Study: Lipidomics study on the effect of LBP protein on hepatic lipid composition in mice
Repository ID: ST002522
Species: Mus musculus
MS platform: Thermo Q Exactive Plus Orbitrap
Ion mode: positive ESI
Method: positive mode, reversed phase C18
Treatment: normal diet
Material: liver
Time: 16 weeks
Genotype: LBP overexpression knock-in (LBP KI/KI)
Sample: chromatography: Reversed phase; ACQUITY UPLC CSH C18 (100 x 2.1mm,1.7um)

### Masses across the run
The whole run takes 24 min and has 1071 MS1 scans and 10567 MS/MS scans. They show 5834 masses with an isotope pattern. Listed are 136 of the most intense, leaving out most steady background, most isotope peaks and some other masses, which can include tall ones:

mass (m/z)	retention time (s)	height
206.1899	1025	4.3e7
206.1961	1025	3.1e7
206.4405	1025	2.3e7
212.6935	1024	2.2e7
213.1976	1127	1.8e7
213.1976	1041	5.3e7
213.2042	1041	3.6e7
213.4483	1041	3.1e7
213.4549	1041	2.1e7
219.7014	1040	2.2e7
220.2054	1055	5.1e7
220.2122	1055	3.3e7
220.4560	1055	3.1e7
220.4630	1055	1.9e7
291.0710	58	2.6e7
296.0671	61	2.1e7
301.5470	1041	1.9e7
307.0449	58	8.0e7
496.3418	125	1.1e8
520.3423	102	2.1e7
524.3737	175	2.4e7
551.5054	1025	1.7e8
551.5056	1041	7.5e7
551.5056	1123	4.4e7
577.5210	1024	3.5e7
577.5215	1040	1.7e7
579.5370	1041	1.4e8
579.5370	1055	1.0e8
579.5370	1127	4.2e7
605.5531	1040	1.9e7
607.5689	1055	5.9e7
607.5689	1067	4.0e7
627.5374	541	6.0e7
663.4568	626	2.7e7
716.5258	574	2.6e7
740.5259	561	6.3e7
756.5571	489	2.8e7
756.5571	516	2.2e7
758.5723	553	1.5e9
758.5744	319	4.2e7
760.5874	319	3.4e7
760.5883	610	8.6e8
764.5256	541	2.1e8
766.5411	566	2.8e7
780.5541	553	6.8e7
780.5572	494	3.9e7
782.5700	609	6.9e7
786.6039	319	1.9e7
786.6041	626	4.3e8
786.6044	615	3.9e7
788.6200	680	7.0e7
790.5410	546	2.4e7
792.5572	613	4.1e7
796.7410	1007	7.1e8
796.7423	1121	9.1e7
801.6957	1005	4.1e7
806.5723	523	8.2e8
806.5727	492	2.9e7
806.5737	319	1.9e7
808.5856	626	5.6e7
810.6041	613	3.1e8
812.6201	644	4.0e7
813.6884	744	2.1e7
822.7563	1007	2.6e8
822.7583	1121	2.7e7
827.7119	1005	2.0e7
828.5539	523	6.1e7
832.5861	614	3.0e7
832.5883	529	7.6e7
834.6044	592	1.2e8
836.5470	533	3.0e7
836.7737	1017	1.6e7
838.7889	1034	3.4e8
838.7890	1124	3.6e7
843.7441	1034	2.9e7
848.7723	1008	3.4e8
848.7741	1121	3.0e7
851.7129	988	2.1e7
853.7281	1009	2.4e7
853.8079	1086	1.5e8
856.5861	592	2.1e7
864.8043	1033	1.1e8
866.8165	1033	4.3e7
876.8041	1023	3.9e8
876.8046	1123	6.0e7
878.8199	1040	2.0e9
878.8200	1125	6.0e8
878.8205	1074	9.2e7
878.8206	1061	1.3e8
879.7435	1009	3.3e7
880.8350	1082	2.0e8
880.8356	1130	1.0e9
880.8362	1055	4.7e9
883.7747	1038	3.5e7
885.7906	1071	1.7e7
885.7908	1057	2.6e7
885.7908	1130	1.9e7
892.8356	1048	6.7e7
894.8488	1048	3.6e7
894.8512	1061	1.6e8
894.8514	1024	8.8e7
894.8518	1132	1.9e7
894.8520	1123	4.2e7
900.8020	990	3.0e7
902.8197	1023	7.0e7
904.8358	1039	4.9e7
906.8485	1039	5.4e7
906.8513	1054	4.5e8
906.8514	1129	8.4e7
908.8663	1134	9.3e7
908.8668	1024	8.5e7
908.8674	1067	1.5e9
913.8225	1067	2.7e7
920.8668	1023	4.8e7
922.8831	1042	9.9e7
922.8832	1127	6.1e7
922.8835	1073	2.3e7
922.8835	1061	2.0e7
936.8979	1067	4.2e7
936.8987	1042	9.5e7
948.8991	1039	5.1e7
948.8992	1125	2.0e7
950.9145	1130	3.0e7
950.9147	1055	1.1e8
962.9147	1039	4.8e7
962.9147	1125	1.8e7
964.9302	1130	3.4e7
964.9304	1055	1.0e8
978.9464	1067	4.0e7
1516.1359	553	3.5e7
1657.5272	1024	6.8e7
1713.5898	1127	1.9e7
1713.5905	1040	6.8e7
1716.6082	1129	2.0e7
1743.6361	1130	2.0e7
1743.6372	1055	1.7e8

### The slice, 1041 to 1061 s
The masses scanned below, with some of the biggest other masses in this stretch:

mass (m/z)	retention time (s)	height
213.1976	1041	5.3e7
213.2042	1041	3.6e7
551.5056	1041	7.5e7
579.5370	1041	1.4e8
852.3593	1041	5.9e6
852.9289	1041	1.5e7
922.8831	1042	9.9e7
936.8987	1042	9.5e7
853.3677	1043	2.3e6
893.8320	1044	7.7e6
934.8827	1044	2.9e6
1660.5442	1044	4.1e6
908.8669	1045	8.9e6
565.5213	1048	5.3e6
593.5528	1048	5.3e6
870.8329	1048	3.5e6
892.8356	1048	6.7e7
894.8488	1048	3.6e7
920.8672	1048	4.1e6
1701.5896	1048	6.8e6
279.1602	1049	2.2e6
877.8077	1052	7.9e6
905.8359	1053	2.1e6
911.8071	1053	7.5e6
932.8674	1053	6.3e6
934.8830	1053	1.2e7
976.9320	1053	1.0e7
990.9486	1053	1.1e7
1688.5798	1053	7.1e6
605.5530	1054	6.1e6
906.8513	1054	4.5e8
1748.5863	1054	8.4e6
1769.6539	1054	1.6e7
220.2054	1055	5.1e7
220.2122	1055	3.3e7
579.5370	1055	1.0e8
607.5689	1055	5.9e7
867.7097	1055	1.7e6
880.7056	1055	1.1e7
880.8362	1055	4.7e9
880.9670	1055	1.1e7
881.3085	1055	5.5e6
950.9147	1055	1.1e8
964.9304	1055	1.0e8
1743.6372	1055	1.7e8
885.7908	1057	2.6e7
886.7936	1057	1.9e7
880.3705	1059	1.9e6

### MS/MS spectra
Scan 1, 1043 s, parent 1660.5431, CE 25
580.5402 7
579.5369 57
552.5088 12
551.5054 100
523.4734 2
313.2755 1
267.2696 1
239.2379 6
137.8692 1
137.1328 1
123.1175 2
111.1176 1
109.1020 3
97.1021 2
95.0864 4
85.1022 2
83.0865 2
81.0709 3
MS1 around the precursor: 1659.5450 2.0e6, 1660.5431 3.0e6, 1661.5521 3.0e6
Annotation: Composition C106H204NaO10+; not identified further. This ion alone may not settle the call. Some main peaks are unassigned, so the spectrum may be mixed.

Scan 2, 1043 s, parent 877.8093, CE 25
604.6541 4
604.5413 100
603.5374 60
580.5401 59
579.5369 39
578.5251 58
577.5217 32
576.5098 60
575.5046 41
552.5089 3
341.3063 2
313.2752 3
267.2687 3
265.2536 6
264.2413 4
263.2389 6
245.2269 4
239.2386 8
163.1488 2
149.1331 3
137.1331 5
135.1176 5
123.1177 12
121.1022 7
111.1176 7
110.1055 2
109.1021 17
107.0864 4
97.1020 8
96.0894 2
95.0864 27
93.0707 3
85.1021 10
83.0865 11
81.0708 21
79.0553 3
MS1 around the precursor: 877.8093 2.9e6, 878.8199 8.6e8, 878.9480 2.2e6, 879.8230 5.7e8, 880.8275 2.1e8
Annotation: Composition C55H106NO6+; not identified further. The selected precursor is its M+1 isotope peak.

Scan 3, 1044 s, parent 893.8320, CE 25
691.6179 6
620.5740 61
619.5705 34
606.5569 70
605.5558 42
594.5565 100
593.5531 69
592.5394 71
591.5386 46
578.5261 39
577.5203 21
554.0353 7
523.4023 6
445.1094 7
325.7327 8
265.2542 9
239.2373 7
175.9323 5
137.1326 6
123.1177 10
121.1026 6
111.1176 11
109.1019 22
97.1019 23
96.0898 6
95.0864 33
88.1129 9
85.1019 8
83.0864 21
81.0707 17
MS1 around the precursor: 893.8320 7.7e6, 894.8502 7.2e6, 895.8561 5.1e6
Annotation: Composition C55H109N2O6+; not identified further. This ion alone may not settle the call.

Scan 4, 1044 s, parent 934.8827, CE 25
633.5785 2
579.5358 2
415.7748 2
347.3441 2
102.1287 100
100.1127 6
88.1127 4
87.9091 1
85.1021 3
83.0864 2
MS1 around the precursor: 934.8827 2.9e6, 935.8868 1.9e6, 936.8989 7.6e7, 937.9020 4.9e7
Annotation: Composition C59H116NO6+; not identified further. Likely class: Glycerolipids. This scan alone may not settle the call.

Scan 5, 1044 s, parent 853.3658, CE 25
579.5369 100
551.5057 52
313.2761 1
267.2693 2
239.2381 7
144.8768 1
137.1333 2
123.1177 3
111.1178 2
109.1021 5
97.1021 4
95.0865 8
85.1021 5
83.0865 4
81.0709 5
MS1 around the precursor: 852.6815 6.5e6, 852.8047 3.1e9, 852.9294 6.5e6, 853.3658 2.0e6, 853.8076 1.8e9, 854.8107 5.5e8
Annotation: Small ions: 109.1021 C8H13+, 95.0865 C7H11+. The spectrum may be mixed.

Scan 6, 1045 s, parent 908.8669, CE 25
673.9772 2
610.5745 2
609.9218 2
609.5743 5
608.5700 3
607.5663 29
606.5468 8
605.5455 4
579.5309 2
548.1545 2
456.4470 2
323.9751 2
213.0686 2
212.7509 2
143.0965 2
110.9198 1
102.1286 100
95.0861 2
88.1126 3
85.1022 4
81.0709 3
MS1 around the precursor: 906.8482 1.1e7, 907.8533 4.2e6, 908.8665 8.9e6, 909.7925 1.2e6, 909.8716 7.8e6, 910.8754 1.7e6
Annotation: Tentative composition C57H114NO6+. This scan alone may not settle the call.
Fragment ions: 85.1022 C6H13+

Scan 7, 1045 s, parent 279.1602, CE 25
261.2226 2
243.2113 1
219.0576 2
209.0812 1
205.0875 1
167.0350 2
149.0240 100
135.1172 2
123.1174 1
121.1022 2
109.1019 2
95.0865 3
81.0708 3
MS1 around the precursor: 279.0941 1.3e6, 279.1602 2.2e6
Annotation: Ion C16H23O4+, likely [M+H]+ of C16H22O4; structure open. Likely class: Benzene and substituted derivatives.
Fragment ions: 149.0240 C8H5O3+

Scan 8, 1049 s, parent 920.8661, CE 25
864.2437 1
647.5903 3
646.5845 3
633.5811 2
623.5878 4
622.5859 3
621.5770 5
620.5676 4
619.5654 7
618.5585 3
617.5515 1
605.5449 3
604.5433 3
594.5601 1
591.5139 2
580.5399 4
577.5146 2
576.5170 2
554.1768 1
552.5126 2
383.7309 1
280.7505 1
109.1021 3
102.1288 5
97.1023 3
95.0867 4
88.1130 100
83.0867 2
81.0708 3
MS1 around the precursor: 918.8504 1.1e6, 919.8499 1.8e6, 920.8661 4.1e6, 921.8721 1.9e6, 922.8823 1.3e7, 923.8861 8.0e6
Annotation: Tentative composition C58H114NO6+.
Fragment ions: 620.5676 C39H74NO4+

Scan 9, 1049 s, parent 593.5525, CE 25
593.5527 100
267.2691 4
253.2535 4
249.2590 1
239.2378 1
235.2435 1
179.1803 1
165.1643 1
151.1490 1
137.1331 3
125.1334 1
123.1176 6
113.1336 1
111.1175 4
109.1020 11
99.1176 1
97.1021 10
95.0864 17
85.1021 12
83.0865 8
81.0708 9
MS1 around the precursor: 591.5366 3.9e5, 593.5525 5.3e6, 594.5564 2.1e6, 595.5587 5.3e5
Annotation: Tentative composition C38H73O4+.
Fragment ions: 593.5527 precursor; 249.2590 C18H33+; 235.2435 C17H31+; 165.1643 C12H21+; 151.1490 C11H19+; 137.1331 C10H17+; 125.1334 C9H17+; 123.1176 C9H15+; 113.1336 C8H17+; 111.1175 C8H15+; 109.1020 C8H13+; 99.1176 C7H15+; 97.1021 C7H13+; 95.0864 C7H11+; 85.1021 C6H13+; 83.0865 C6H11+; 81.0708 C6H9+

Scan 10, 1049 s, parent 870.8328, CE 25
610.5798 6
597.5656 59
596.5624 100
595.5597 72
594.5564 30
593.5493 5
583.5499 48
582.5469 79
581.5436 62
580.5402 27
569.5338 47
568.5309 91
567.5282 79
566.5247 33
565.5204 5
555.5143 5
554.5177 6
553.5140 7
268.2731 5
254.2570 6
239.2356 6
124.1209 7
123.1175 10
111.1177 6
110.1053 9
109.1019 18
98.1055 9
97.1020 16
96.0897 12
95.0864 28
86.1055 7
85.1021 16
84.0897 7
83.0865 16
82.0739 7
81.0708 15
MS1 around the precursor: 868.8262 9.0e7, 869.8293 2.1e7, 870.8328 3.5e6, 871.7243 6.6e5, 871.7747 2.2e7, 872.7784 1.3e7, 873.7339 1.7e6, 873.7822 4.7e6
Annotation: Tentative composition C57H108NO4+. This ion alone may not settle the call.
Fragment ions: 610.5798 C38H76NO4+; 597.5656 C41H73O2+; 583.5499 C40H71O2+; 569.5338 C39H69O2+; 554.5177 C34H68NO4+; 123.1175 C9H15+; 111.1177 C8H15+; 109.1019 C8H13+; 97.1020 C7H13+; 95.0864 C7H11+; 85.1021 C6H13+; 83.0865 C6H11+; 81.0708 C6H9+

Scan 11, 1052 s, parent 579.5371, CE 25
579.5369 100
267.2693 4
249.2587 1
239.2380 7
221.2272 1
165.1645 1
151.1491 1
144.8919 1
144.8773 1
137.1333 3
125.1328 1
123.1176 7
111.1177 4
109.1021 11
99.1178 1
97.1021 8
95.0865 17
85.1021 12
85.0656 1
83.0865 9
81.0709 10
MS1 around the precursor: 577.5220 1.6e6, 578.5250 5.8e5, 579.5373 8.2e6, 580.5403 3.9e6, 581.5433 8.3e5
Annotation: Ion C37H71O4+, likely [M+H-H2O]+ of C37H72O5; structure open. Likely class: Glycerolipids.
Fragment ions: 579.5369 precursor; 165.1645 C12H21+; 151.1491 C11H19+; 137.1333 C10H17+; 125.1328 C9H17+; 123.1176 C9H15+; 111.1177 C8H15+; 109.1021 C8H13+; 99.1178 C7H15+; 97.1021 C7H13+; 95.0865 C7H11+; 85.1021 C6H13+; 83.0865 C6H11+; 81.0709 C6H9+

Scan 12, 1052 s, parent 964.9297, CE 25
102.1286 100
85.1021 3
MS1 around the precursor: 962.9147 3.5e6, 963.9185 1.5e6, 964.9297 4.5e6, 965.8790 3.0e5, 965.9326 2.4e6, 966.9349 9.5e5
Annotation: Tentative composition C61H122NO6+. This scan alone may not settle the call.

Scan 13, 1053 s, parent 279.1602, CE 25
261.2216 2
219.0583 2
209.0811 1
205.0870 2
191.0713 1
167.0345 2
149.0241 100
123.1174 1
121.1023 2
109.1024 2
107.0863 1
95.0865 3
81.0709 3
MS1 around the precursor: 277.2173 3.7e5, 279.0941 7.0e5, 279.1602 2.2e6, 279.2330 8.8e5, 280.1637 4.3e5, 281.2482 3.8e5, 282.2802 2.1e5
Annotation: Ion C16H23O4+, likely [M+H]+ of C16H22O4; structure open. Likely class: Benzene and substituted derivatives.
Fragment ions: 149.0241 C8H5O3+

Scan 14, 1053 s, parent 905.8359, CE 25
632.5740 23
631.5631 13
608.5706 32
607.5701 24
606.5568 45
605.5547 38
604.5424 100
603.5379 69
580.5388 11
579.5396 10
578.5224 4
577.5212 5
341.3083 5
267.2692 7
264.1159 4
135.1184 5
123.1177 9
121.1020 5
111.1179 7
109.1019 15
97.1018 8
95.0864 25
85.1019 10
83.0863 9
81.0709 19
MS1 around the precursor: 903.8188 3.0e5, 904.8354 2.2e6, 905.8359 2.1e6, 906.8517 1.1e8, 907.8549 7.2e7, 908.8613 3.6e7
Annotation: Composition C57H110NO6+; not identified further. The selected precursor is its M+1 isotope peak.

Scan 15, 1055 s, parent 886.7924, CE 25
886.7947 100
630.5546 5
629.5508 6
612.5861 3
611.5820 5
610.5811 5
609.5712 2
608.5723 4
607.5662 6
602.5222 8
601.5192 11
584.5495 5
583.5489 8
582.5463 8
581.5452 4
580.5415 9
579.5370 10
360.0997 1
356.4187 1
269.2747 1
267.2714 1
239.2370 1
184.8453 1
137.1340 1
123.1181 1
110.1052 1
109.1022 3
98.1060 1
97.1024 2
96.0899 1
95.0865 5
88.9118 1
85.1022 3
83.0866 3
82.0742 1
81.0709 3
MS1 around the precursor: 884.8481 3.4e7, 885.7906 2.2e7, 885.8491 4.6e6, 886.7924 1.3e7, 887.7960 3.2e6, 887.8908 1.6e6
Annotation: Tentative composition C55H106NaO6+. The selected precursor is its M+1 isotope peak.

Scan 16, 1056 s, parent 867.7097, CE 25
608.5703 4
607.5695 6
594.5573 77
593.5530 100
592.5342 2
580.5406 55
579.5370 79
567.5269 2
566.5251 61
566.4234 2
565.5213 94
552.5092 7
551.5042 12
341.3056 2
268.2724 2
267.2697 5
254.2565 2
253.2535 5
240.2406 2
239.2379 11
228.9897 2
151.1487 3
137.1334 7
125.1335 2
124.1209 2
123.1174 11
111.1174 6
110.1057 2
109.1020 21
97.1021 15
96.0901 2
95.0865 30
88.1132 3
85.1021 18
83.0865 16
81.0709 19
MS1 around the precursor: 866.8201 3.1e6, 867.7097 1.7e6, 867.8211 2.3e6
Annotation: Small ions: 137.1334 C10H17+, 123.1174 C9H15+, 111.1174 C8H15+, 109.1020 C8H13+, 97.1021 C7H13+, 95.0865 C7H11+, 85.1021 C6H13+, 83.0865 C6H11+, 81.0709 C6H9+. The spectrum may be mixed.

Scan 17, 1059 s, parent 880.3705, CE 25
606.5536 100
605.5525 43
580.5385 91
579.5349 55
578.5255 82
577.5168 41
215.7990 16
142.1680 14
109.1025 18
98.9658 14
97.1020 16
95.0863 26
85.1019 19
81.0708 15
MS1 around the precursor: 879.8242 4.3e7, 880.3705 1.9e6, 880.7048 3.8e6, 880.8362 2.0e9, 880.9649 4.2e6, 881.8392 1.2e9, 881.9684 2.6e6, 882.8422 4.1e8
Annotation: Small ions: 109.1025 C8H13+, 97.1020 C7H13+, 95.0863 C7H11+, 85.1019 C6H13+, 81.0708 C6H9+. The spectrum may be mixed.

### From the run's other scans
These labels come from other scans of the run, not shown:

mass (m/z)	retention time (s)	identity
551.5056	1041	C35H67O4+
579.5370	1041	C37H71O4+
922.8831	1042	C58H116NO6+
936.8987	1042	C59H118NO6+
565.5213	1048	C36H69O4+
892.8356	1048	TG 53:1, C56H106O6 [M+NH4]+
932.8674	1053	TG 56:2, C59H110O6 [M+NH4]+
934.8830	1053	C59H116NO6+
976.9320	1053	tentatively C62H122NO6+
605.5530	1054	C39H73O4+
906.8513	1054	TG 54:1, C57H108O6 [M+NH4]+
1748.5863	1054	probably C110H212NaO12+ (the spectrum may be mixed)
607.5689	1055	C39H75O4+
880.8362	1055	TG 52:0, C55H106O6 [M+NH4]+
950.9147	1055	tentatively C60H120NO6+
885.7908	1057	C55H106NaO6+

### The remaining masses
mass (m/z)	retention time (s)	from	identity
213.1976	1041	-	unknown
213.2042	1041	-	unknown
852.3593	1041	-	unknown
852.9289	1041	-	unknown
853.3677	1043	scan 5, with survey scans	probably an isotope peak of 852.3701
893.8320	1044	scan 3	probably C55H109N2O6+
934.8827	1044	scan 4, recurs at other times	probably C59H116NO6+ (perhaps background, or a peak's tail)
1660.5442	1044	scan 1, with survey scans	probably an isotope peak of 1659.5444, and not the ion that its scan alone suggests
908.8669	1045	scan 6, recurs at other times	tentatively C57H114NO6+ (perhaps background, or a peak's tail)
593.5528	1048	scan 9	tentatively C38H73O4+
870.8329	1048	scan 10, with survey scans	probably an isotope peak of 866.8201, and not the ion that its scan alone suggests
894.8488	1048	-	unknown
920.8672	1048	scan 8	tentatively C58H114NO6+
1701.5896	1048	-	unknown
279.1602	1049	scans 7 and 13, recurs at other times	probably C16H22O4 [M+H]+ (perhaps background, or a peak's tail)
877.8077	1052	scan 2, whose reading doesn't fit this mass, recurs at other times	unknown (perhaps background, or a peak's tail)
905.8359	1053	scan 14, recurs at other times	perhaps an isotope peak of C57H110NO6+ (perhaps background, or a peak's tail)
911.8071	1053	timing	probably [M+Na]+ of the molecule that gives 906.8513 (TG 54:1)
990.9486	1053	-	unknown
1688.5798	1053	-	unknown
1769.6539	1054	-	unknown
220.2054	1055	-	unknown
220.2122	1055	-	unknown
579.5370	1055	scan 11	probably C37H72O5 [M+H-H2O]+
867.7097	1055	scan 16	unknown
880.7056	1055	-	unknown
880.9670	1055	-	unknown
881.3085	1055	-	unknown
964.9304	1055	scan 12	tentatively C61H122NO6+
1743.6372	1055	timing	probably [2M+NH4]+ of the molecule that gives 880.8362 (TG 52:0)
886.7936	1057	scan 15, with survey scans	probably an isotope peak of 885.7908
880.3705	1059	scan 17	unknown

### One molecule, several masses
- At 1054 s, 2 masses probably come from one molecule, TG 54:1 (C57H108O6): 906.8513 [M+NH4]+ and 911.8071 [M+Na]+.
- At 1055 s, 2 masses probably come from one molecule, TG 52:0 (C55H106O6): 880.8362 [M+NH4]+ and 1743.6372 [2M+NH4]+.